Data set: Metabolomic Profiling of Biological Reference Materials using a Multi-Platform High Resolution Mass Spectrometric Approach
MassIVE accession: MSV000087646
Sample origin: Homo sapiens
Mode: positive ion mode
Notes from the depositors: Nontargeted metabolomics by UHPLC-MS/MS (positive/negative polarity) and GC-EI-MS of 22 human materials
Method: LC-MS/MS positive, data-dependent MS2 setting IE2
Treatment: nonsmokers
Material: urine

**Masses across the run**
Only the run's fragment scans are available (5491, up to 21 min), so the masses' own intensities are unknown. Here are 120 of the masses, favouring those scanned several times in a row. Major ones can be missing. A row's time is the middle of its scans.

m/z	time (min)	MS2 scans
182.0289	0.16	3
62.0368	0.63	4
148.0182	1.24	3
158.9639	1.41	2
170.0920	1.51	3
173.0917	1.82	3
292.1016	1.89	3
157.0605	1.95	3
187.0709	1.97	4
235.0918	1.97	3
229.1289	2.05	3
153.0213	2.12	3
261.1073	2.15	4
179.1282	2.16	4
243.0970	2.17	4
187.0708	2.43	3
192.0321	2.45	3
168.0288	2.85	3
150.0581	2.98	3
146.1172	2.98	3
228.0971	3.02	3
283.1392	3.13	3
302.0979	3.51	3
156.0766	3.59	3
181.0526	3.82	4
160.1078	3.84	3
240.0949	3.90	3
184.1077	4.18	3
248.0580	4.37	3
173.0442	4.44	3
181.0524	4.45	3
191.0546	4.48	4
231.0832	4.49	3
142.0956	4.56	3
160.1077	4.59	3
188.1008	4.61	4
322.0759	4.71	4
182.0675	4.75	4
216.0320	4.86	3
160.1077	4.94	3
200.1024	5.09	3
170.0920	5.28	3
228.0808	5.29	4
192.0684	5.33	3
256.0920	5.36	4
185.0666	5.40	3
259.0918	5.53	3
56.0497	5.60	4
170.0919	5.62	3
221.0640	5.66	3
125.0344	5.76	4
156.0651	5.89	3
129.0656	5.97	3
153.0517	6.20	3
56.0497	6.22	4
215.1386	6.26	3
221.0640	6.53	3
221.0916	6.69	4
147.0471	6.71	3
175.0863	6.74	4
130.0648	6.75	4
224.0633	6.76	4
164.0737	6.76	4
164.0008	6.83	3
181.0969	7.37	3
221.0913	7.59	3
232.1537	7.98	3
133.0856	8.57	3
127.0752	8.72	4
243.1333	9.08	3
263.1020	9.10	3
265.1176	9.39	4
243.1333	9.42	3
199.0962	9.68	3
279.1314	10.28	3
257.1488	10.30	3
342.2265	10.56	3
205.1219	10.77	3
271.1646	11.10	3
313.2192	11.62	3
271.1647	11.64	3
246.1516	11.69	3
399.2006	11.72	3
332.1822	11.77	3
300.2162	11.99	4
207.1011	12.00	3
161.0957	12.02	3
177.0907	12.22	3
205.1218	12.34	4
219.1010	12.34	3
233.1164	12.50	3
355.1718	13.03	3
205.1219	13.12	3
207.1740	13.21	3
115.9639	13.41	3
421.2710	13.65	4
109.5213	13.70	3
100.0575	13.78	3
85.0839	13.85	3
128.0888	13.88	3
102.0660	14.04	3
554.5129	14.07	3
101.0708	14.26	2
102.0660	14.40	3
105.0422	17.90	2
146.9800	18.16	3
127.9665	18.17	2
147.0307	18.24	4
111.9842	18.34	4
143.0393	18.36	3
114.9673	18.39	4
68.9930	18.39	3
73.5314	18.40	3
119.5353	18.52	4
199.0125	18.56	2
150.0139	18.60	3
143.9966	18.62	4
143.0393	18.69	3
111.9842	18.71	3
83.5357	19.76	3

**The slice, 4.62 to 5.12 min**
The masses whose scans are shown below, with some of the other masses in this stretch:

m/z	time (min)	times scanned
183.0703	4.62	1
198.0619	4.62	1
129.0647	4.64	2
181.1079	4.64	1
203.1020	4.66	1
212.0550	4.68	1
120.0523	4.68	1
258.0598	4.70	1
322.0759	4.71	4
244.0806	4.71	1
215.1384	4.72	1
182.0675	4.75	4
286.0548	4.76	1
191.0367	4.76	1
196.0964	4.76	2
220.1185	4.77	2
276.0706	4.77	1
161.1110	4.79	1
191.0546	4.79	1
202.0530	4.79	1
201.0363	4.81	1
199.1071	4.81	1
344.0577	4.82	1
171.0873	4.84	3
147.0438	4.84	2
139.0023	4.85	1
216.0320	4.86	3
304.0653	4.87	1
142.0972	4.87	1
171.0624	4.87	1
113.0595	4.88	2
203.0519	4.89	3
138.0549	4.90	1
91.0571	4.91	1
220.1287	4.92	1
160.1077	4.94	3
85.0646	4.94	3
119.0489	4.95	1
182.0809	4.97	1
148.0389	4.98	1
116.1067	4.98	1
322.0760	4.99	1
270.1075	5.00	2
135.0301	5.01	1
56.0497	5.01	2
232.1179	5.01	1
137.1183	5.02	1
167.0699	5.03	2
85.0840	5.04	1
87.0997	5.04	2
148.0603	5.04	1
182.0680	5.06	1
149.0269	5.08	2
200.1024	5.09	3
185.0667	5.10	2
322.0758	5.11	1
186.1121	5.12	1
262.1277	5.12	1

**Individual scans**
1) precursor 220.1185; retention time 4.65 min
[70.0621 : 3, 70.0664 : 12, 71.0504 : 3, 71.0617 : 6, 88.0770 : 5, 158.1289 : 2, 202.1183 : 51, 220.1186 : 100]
Ion formula probably C10H14N5O+. This scan alone may not settle the call.

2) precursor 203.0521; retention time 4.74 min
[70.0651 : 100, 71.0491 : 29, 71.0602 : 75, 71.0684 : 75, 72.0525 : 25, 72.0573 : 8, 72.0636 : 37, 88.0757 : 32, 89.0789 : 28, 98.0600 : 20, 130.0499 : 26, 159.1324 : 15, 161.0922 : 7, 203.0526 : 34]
Fragments with one fitting formula: 130.0499 C5H8NO3+, 98.0600 C5H8NO+, 71.0602 C3H7N2+, 71.0491 C4H7O+. No formula scored well. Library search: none.

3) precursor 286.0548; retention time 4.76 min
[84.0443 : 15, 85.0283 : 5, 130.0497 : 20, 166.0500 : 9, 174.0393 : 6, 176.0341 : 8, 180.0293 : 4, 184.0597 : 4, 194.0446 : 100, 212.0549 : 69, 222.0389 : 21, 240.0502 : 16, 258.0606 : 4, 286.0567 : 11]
Ion formula C11H12NO8+; adduct and structure open.
Fragment ions: 84.0443 C4H6NO+; 85.0283 C4H5O2+; 130.0497 C5H8NO3+; 166.0500 C8H8NO3+; 174.0393 C6H8NO5+; 176.0341 C9H6NO3+; 180.0293 C8H6NO4+; 184.0597 C8H10NO4+; 194.0446 C9H8NO4+ loss of C2H4O4; 212.0549 C9H10NO5+ loss of C2H2O3; 222.0389 C10H8NO5+ loss of CH2O2 + H2O; 240.0502 C10H10NO6+ loss of CH2O2; 258.0606 C10H12NO7+ loss of CO; 286.0567 precursor

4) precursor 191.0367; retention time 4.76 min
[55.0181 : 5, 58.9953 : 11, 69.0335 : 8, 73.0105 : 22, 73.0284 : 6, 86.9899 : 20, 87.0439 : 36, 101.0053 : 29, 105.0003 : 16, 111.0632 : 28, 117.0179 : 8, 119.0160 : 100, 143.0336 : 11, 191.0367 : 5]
Ion formula C7H11O4S+; adduct and structure open.
Fragment ions: 55.0181 C3H3O+; 58.9953 C2H3S+; 69.0335 C4H5O+; 73.0105 C3H5S+; 73.0284 C3H5O2+; 86.9899 C3H3OS+; 87.0439 C4H7O2+; 101.0053 C4H5OS+ loss of C3H6O3; 105.0003 C3H5O2S+ loss of C4H6O2; 117.0179 C4H5O4+ loss of C3H6S; 119.0160 C4H7O2S+ loss of C3H4O2; 143.0336 C6H7O4+ loss of CH4S; 191.0367 precursor
Ranked candidates for C7H12O5S [M+H-H2O]+: 0.12 O=C(O)CCCS(=O)CCC(=O)O (in silico); 0.88 none of these

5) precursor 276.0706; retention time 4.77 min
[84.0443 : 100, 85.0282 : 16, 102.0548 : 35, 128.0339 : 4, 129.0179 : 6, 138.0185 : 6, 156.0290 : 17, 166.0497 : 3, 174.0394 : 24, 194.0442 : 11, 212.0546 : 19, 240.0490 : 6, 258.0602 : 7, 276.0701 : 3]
Ion formula C10H14NO8+; adduct and structure open. Class: Carboxylic acids and derivatives.
Fragment ions: 84.0443 C4H6NO+; 85.0282 C4H5O2+; 102.0548 C4H8NO2+; 129.0179 C5H5O4+; 138.0185 C6H4NO3+; 156.0290 C6H6NO4+; 174.0394 C6H8NO5+; 194.0442 C9H8NO4+; 212.0546 C9H10NO5+ loss of CH2O2 + H2O; 240.0490 C10H10NO6+ loss of 2 H2O; 258.0602 C10H12NO7+ loss of H2O; 276.0701 precursor

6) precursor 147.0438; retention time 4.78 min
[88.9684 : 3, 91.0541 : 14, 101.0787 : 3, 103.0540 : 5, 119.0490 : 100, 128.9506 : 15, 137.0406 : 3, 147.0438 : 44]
Ion formula C9H7O2+; adduct and structure open. May be an in-source fragment.
Fragment ions: 91.0541 C7H7+ loss of C2O2; 103.0540 C8H7+ loss of CO2; 119.0490 C8H7O+ loss of CO; 147.0438 precursor

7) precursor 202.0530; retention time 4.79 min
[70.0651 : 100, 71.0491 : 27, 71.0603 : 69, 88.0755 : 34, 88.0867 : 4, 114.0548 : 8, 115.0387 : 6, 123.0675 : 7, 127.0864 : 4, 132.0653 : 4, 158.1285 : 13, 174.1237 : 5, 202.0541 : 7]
Likely formula C8H11NO3S ([M+H]+, ion C8H12NO3S+).
Fragment ions: 70.0651 C4H8N+; 71.0491 C4H7O+; 88.0755 C4H10NO+; 114.0548 C5H8NO2+ loss of C3H4OS; 115.0387 C5H7O3+ loss of C3H5NS; 202.0541 precursor

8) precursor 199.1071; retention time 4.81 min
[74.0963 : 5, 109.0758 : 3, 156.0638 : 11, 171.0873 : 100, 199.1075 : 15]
Ion formula probably C9H15N2O3+. Another ion of the same compound would help confirm this.

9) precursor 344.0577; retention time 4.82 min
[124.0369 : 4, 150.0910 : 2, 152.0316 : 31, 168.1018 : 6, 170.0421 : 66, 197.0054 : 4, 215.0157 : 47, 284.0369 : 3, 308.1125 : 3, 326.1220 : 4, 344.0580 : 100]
Likely formula C11H15NO10 ([M+Na]+, ion C11H15NNaO10+).
Fragment ions: 124.0369 C4H7NNaO2+; 152.0316 C5H7NNaO3+; 170.0421 C5H9NNaO4+; 197.0054 C6H6NaO6+; 215.0157 C6H8NaO7+; 284.0369 C9H11NNaO8+ loss of C2H4O2; 344.0580 precursor
Ranked candidates for C11H15NO10 [M+Na]+: 0.16 O=C(O)CCC(NC(=O)CC(O)(CC(=O)O)C(=O)O)C(=O)O; 0.05 O=C(O)CCC(NC(=O)C(O)(CC(=O)O)CC(=O)O)C(=O)O; 0.05 NC(CCC(=O)OC(CC(=O)O)(CC(=O)O)C(=O)O)C(=O)O; 0.04 NC(CCC(=O)O)C(=O)OC(CC(=O)O)(CC(=O)O)C(=O)O; 0.70 none of these

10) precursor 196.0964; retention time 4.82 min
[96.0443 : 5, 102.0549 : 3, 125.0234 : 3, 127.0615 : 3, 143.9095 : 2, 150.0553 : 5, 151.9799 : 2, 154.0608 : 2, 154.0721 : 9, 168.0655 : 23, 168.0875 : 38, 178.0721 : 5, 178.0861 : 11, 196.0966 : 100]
Ion formula probably C10H14NO3+.

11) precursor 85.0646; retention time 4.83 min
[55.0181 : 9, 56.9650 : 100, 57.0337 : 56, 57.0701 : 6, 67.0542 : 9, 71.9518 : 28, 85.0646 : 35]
Likely formula C5H8O ([M+H]+, ion C5H9O+).

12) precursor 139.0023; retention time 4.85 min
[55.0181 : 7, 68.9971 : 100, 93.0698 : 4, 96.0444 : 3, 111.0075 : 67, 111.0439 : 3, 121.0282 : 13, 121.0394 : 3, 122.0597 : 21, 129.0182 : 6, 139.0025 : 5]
Ion formula probably C6H3O4+. This scan alone may not settle the call.
Fragment ions: 55.0181 C3H3O+ loss of C3O3; 68.9971 C3HO2+ loss of C3H2O2; 111.0075 C5H3O3+ loss of CO; 139.0025 precursor

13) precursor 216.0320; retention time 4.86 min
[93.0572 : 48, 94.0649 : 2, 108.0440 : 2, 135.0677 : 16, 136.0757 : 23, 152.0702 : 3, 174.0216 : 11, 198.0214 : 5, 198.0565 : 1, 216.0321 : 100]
Likely 4-acetamidobenzenesulfonic acid, CC(=O)Nc1ccc(S(=O)(=O)O)cc1 (C8H9NO4S, [M+H]+).
Fragment ions: 93.0572 C6H7N+•; 94.0649 C6H8N+; 135.0677 C8H9NO+•; 136.0757 C8H10NO+ loss of SO3; 152.0702 C8H10NO2+ loss of O2S; 174.0216 C6H8NO3S+ loss of C2H2O; 198.0214 C8H8NO3S+ loss of H2O; 216.0321 precursor
Ranked candidates for C8H9NO4S [M+H]+: 0.79 4-acetamidobenzenesulfonic acid, CC(=O)Nc1ccc(S(=O)(=O)O)cc1; 0.21 none of these

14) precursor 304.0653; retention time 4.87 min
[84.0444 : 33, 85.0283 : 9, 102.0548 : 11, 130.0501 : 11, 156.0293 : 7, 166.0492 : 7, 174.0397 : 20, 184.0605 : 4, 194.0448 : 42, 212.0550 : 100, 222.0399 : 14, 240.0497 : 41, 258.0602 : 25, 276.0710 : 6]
Ion formula C11H14NO9+; adduct and structure open.
Fragment ions: 84.0444 C4H6NO+; 85.0283 C4H5O2+; 102.0548 C4H8NO2+; 130.0501 C5H8NO3+; 156.0293 C6H6NO4+; 166.0492 C8H8NO3+; 174.0397 C6H8NO5+; 184.0605 C8H10NO4+; 194.0448 C9H8NO4+; 212.0550 C9H10NO5+ loss of C2H4O4; 222.0399 C10H8NO5+; 240.0497 C10H10NO6+ loss of CH2O2 + H2O; 258.0602 C10H12NO7+ loss of CH2O2; 276.0710 C10H14NO8+ loss of CO
Ranked candidates: 0.15 O=C(O)CCC(C(=O)O)N1C(=O)CC(O)(CC(=O)O)C1=O as [M+H]+; 0.07 O=C(O)CCC(NC(=O)CC(O)(CC(=O)O)C(=O)O)C(=O)O as [M+H-H2O]+; 0.78 none of these

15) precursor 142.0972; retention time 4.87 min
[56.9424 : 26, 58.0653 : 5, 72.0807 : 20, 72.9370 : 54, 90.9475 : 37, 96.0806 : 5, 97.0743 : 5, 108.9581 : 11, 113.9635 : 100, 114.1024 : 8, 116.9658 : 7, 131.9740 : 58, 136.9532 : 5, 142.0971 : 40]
Reads as inorganic or metal-containing ion.

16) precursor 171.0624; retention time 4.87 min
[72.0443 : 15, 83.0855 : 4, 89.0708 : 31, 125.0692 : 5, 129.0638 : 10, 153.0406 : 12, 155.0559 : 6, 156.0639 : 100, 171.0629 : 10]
Ion formula probably C6H12NaO4+. This spectrum alone may not be enough to confirm it.

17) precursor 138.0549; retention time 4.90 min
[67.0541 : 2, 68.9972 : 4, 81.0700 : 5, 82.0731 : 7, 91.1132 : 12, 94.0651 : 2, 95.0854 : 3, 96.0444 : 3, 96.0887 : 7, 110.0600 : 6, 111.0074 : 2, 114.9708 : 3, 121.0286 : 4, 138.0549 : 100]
Ion formula C7H8NO2+; adduct and structure open.

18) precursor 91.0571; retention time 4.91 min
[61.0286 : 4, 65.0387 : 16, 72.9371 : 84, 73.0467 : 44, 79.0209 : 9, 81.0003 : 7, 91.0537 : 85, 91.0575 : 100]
Mass differences fit H2O to 73.0467. No formula scored well. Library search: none.

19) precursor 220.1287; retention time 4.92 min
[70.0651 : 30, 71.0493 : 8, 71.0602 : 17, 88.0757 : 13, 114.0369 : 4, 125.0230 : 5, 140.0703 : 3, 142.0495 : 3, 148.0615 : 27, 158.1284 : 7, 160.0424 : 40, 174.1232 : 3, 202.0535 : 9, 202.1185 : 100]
Likely formula C8H17N3O4 ([M+H]+, ion C8H18N3O4+). Class: Carboxylic acids and derivatives.
Fragment ions: 70.0651 C4H8N+; 71.0493 C4H7O+; 71.0602 C3H7N2+; 88.0757 C4H10NO+; 158.1284 C7H16N3O+ loss of CH2O3; 202.1185 C8H16N3O3+ loss of H2O

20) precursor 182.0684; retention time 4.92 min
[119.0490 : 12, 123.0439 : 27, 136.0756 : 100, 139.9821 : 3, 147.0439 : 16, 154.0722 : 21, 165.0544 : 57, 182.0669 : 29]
Fragments with one fitting formula: 136.0756 C8H10NO+, 123.0439 C7H7O2+. Possible markers: 136.0756 (tyrosine immonium). No formula scored well. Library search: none.

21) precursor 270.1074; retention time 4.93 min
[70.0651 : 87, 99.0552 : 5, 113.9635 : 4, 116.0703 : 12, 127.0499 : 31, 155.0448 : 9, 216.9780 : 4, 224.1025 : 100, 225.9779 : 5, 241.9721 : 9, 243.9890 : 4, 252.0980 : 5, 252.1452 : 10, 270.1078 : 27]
Likely formula C11H15N3O5 ([M+H]+, ion C11H16N3O5+).
Fragment ions: 70.0651 C4H8N+; 99.0552 C4H7N2O+; 116.0703 C5H10NO2+; 127.0499 C5H7N2O2+; 155.0448 C6H7N2O3+; 224.1025 C10H14N3O3+ loss of CH2O2; 252.0980 C11H14N3O4+ loss of H2O; 270.1078 precursor
Ranked candidates for C11H15N3O5 [M+H]+: 0.47 CN1CC(=O)N(CC(=O)N2CCCC2C(=O)O)C1=O; 0.53 none of these

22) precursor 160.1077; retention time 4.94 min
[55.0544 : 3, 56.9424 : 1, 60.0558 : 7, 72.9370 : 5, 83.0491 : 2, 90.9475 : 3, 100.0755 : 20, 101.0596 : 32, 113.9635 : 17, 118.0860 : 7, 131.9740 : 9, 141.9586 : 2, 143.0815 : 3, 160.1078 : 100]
Likely formula C6H13N3O2 ([M+H]+, ion C6H14N3O2+).
Fragment ions: 55.0544 C4H7+; 83.0491 C5H7O+ loss of CH7N3O; 100.0755 C5H10NO+ loss of CH4N2O; 101.0596 C5H9O2+ loss of CH5N3; 118.0860 C5H12NO2+ loss of CH2N2; 143.0815 C6H11N2O2+ loss of NH3; 160.1078 precursor
Ranked candidates for C6H13N3O2 [M+H]+: 0.49 delta-guanidinovaleric acid, N=C(N)NCCCCC(=O)O; 0.51 none of these

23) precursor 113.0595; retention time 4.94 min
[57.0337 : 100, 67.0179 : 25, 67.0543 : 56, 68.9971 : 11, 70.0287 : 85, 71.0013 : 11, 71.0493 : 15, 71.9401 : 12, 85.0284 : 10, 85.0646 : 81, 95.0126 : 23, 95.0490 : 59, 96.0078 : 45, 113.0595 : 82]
Ion formula C6H9O2+; adduct and structure open.
Fragment ions: 57.0337 C3H5O+ loss of C3H4O; 67.0179 C4H3O+ loss of C2H6O; 67.0543 C5H7+ loss of CH2O2; 68.9971 C3HO2+ loss of C3H8; 71.0493 C4H7O+ loss of C2H2O; 85.0284 C4H5O2+ loss of C2H4; 85.0646 C5H9O+ loss of CO; 95.0490 C6H7O+ loss of H2O; 113.0595 precursor

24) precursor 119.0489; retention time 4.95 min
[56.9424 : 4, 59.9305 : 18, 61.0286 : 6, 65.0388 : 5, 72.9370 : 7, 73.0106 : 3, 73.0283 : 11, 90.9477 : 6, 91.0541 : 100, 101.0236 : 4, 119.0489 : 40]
Ion formula C8H7O+; adduct and structure open. May be an in-source fragment.
Fragment ions: 65.0388 C5H5+ loss of C3H2O; 91.0541 C7H7+ loss of CO; 119.0489 precursor

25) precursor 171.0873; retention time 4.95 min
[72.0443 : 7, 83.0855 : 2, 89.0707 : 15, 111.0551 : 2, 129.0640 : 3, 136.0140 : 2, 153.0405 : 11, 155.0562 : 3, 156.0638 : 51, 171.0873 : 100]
Ion formula C6H11N4O2+; adduct and structure open.
Fragment ions: 72.0443 C3H6NO+ loss of C3H5N3O; 89.0707 C3H9N2O+ loss of C3H2N2O; 155.0562 C5H7N4O2+ loss of CH4; 156.0638 C5H8N4O2+•; 171.0873 precursor

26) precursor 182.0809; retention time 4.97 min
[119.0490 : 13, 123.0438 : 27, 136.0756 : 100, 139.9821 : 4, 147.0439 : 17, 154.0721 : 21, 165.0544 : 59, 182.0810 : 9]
[M+H]+, C9H11NO3, NC(Cc1ccc(O)cc1)C(=O)O, Tyrosine [level 2] A positional isomer or stereoisomer could give the same spectrum.
Fragment ions: 119.0490 C8H7O+ loss of CH5NO2; 123.0438 C7H7O2+ loss of C2H5NO; 136.0756 C8H10NO+ loss of CH2O2; 147.0439 C9H7O2+ loss of H2O + NH3; 165.0544 C9H9O3+ loss of NH3; 182.0810 precursor

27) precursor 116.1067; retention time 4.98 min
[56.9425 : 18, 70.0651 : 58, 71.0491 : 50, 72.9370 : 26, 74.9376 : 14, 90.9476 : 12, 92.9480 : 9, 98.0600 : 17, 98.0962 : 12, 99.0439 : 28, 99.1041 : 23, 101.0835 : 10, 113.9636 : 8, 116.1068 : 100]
Ion formula C6H14NO+; adduct and structure open.
Fragment ions: 70.0651 C4H8N+ loss of C2H6O; 71.0491 C4H7O+ loss of C2H7N; 98.0962 C6H12N+ loss of H2O; 116.1068 precursor

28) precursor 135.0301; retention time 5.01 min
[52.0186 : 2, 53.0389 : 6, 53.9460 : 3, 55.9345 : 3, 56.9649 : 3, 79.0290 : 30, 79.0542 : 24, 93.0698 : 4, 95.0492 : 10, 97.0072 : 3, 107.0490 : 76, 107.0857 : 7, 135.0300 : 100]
Fragments with one fitting formula: 79.0290 C4H3N2+. No formula scored well. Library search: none.

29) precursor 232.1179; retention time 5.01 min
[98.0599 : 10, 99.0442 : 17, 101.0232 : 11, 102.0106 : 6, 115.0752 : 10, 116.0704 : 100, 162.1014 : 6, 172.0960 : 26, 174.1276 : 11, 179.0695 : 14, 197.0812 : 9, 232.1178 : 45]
Ion formula C10H18NO5+; adduct and structure open.
Fragment ions: 98.0599 C5H8NO+; 99.0442 C5H7O2+; 101.0232 C4H5O3+; 115.0752 C6H11O2+; 116.0704 C5H10NO2+; 172.0960 C8H14NO3+ loss of C2H4O2; 179.0695 C10H11O3+ loss of 2 H2O + NH3; 197.0812 C10H13O4+ loss of H2O + NH3; 232.1178 precursor

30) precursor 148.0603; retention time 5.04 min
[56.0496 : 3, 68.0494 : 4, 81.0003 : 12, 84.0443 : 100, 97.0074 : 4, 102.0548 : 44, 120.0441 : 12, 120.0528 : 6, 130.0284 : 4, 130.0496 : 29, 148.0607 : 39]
[M+H]+ of glutamic acid (C5H9NO4); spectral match. NC(CCC(=O)O)C(=O)O.
Fragment ions: 56.0496 C3H6N+ loss of C2H4O4; 84.0443 C4H6NO+ loss of CH2O2 + H2O; 102.0548 C4H8NO2+ loss of CH2O2; 130.0496 C5H8NO3+ loss of H2O; 148.0607 precursor

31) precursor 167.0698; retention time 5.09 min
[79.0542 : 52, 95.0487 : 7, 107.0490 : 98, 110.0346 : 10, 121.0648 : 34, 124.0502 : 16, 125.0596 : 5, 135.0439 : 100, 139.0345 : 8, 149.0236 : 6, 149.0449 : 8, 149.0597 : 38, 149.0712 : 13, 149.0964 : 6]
Ion formula C9H11O3+; adduct and structure open.
Fragment ions: 79.0542 C6H7+ loss of C3H4O3; 95.0487 C6H7O+ loss of C3H4O2; 107.0490 C7H7O+ loss of C2H4O2; 121.0648 C8H9O+ loss of CH2O2; 125.0596 C7H9O2+ loss of C2H2O; 135.0439 C8H7O2+ loss of CH4O; 149.0597 C9H9O2+ loss of H2O
Ranked candidates: 0.20 COC(C(=O)O)c1ccccc1 as [M+H]+; 0.05 Vanylglycol, COc1cc(C(O)CO)ccc1O as [M+H-H2O]+; 0.75 none of these

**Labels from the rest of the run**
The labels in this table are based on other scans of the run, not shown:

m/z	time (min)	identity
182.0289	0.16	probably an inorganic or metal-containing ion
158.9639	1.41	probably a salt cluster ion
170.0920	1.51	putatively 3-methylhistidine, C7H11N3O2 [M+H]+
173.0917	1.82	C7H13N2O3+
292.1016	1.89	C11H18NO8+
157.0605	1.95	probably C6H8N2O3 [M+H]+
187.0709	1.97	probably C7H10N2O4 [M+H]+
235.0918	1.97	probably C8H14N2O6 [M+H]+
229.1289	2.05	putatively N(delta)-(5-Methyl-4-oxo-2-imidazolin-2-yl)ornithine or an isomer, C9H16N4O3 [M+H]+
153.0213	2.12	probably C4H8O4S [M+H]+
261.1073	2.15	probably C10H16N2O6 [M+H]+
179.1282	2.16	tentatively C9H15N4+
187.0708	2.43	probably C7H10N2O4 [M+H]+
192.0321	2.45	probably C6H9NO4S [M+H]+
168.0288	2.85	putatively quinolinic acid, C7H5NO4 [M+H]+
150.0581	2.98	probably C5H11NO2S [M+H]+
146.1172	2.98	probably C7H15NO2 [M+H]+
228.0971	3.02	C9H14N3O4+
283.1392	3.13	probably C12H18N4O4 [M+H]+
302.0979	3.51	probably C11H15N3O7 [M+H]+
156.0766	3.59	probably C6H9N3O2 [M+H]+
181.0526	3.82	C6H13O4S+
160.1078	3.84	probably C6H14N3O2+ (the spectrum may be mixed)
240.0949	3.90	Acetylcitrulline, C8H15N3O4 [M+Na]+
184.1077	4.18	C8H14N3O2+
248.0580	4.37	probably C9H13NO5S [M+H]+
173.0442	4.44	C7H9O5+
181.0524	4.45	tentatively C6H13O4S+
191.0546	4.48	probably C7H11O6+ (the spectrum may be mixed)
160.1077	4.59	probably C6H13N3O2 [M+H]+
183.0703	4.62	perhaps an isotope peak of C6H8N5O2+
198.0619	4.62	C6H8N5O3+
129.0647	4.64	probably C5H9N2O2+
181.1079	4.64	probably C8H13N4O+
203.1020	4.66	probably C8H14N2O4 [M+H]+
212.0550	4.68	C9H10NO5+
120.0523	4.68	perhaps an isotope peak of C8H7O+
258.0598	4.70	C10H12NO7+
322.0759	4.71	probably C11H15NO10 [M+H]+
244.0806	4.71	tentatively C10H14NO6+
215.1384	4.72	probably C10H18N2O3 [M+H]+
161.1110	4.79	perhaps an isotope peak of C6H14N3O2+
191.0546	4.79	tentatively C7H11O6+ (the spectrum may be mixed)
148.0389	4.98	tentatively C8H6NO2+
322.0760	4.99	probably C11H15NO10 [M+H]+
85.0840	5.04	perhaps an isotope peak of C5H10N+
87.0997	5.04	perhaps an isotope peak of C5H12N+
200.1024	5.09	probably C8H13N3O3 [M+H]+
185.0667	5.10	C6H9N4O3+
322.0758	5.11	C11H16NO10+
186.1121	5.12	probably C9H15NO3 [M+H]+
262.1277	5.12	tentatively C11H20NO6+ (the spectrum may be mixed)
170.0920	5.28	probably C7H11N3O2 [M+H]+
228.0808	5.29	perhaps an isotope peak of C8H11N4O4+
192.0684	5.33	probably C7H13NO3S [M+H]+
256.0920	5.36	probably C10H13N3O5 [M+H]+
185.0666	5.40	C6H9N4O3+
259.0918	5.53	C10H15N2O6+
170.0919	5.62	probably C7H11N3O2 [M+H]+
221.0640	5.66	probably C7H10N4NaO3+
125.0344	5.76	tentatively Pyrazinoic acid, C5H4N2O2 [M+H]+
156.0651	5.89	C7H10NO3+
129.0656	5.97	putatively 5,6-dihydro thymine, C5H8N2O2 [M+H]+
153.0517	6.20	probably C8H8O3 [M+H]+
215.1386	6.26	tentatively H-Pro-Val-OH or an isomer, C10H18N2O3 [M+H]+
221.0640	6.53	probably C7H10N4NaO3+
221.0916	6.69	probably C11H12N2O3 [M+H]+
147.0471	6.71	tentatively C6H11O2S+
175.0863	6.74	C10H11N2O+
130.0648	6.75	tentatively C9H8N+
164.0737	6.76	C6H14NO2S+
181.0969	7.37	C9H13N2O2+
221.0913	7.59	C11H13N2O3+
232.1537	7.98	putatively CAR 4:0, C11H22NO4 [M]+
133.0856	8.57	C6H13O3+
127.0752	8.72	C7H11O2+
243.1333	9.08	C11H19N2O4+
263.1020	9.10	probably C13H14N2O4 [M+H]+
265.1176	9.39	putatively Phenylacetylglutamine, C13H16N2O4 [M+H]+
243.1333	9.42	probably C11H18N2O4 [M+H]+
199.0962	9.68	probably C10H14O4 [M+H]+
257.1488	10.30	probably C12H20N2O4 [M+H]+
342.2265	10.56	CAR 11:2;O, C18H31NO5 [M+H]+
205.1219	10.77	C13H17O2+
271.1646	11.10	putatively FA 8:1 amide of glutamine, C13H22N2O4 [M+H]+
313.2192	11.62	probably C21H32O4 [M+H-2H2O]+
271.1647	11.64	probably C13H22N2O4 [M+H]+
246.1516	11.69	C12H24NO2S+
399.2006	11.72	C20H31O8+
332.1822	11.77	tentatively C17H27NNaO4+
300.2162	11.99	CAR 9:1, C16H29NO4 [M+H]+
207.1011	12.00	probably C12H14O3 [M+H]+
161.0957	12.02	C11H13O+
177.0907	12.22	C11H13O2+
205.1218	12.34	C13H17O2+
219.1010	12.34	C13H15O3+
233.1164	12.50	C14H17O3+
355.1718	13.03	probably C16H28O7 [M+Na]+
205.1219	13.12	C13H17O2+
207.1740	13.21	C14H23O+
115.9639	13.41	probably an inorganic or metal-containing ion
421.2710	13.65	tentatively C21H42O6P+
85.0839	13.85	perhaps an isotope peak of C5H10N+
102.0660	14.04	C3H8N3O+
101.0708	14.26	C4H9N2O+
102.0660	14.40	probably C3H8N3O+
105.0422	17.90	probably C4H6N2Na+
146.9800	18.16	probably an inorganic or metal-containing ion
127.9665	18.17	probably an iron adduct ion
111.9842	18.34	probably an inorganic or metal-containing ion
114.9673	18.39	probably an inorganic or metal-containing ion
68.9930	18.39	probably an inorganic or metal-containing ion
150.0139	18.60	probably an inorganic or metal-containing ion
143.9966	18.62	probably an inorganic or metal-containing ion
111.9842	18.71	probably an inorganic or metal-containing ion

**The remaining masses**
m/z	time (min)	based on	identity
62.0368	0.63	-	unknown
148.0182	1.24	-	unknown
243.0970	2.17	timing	probably [M+H-H2O]+ of the molecule that gives 261.1073 (C10H16N2O6)
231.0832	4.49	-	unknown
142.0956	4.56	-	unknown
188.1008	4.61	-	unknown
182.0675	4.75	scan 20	unknown
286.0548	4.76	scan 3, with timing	probably [M+H-2H2O]+ of the molecule that gives 322.0759 (C11H15NO10)
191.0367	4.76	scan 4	C7H11O4S+
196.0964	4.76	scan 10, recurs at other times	tentatively C10H14NO3+ (perhaps background, or a peak's tail)
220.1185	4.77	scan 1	tentatively C10H14N5O+
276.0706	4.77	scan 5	C10H14NO8+
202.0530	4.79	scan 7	probably C8H11NO3S [M+H]+
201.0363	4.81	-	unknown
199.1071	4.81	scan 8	tentatively C9H15N2O3+
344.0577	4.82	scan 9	probably C11H15NO10 [M+Na]+
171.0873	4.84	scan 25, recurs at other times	C6H11N4O2+ (perhaps background, or a peak's tail)
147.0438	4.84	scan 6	C9H7O2+
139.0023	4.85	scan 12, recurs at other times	tentatively C6H3O4+ (perhaps background, or a peak's tail)
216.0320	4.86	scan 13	likely 4-acetamidobenzenesulfonic acid, C8H9NO4S [M+H]+
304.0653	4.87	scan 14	C11H14NO9+
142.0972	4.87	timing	probably [M+H-H2O]+ of the molecule that gives 160.1077 (C6H13N3O2)
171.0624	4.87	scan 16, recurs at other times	tentatively C6H12NaO4+ (perhaps background, or a peak's tail)
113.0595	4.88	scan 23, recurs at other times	C6H9O2+ (perhaps background, or a peak's tail)
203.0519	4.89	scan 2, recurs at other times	unknown (perhaps background, or a peak's tail)
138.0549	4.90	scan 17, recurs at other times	probably C7H8NO2+ (perhaps background, or a peak's tail)
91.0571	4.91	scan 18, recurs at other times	unknown (perhaps background, or a peak's tail)
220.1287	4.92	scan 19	probably C8H17N3O4 [M+H]+
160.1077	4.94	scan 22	probably C6H13N3O2 [M+H]+
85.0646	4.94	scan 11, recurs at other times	probably C5H8O [M+H]+ (perhaps background, or a peak's tail)
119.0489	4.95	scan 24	C8H7O+
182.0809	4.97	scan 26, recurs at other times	putatively Tyrosine, C9H11NO3 [M+H]+ (perhaps background, or a peak's tail)
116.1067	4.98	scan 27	C6H14NO+
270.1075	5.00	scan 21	probably C11H15N3O5 [M+H]+
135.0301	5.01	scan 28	unknown
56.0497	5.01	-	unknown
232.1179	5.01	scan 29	C10H18NO5+
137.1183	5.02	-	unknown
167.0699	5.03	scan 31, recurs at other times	C9H11O3+ (perhaps background, or a peak's tail)
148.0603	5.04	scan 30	putatively glutamic acid, C5H9NO4 [M+H]+
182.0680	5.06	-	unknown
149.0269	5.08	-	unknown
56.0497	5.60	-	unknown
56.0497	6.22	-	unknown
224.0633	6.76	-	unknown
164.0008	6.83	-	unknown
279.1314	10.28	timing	probably [M+Na]+ of the molecule that gives 257.1488 (C12H20N2O4)
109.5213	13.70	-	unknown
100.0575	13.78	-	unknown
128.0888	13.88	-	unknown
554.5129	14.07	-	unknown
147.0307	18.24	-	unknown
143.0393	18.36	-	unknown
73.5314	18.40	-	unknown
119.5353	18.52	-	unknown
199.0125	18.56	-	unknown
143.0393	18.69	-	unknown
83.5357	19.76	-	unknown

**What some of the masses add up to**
- At 2.15 min, 2 masses probably come from one molecule, C10H16N2O6: 261.1073 [M+H]+ and 243.0970 [M+H-H2O]+.
- At 4.71 min, 2 masses probably come from one molecule, C11H15NO10: 322.0759 [M+H]+ and 286.0548 [M+H-2H2O]+.
- At 4.94 min, 2 masses probably come from one molecule, C6H13N3O2: 160.1077 [M+H]+ and 142.0972 [M+H-H2O]+.
- At 10.30 min, 2 masses probably come from one molecule, C12H20N2O4: 257.1488 [M+H]+ and 279.1314 [M+Na]+.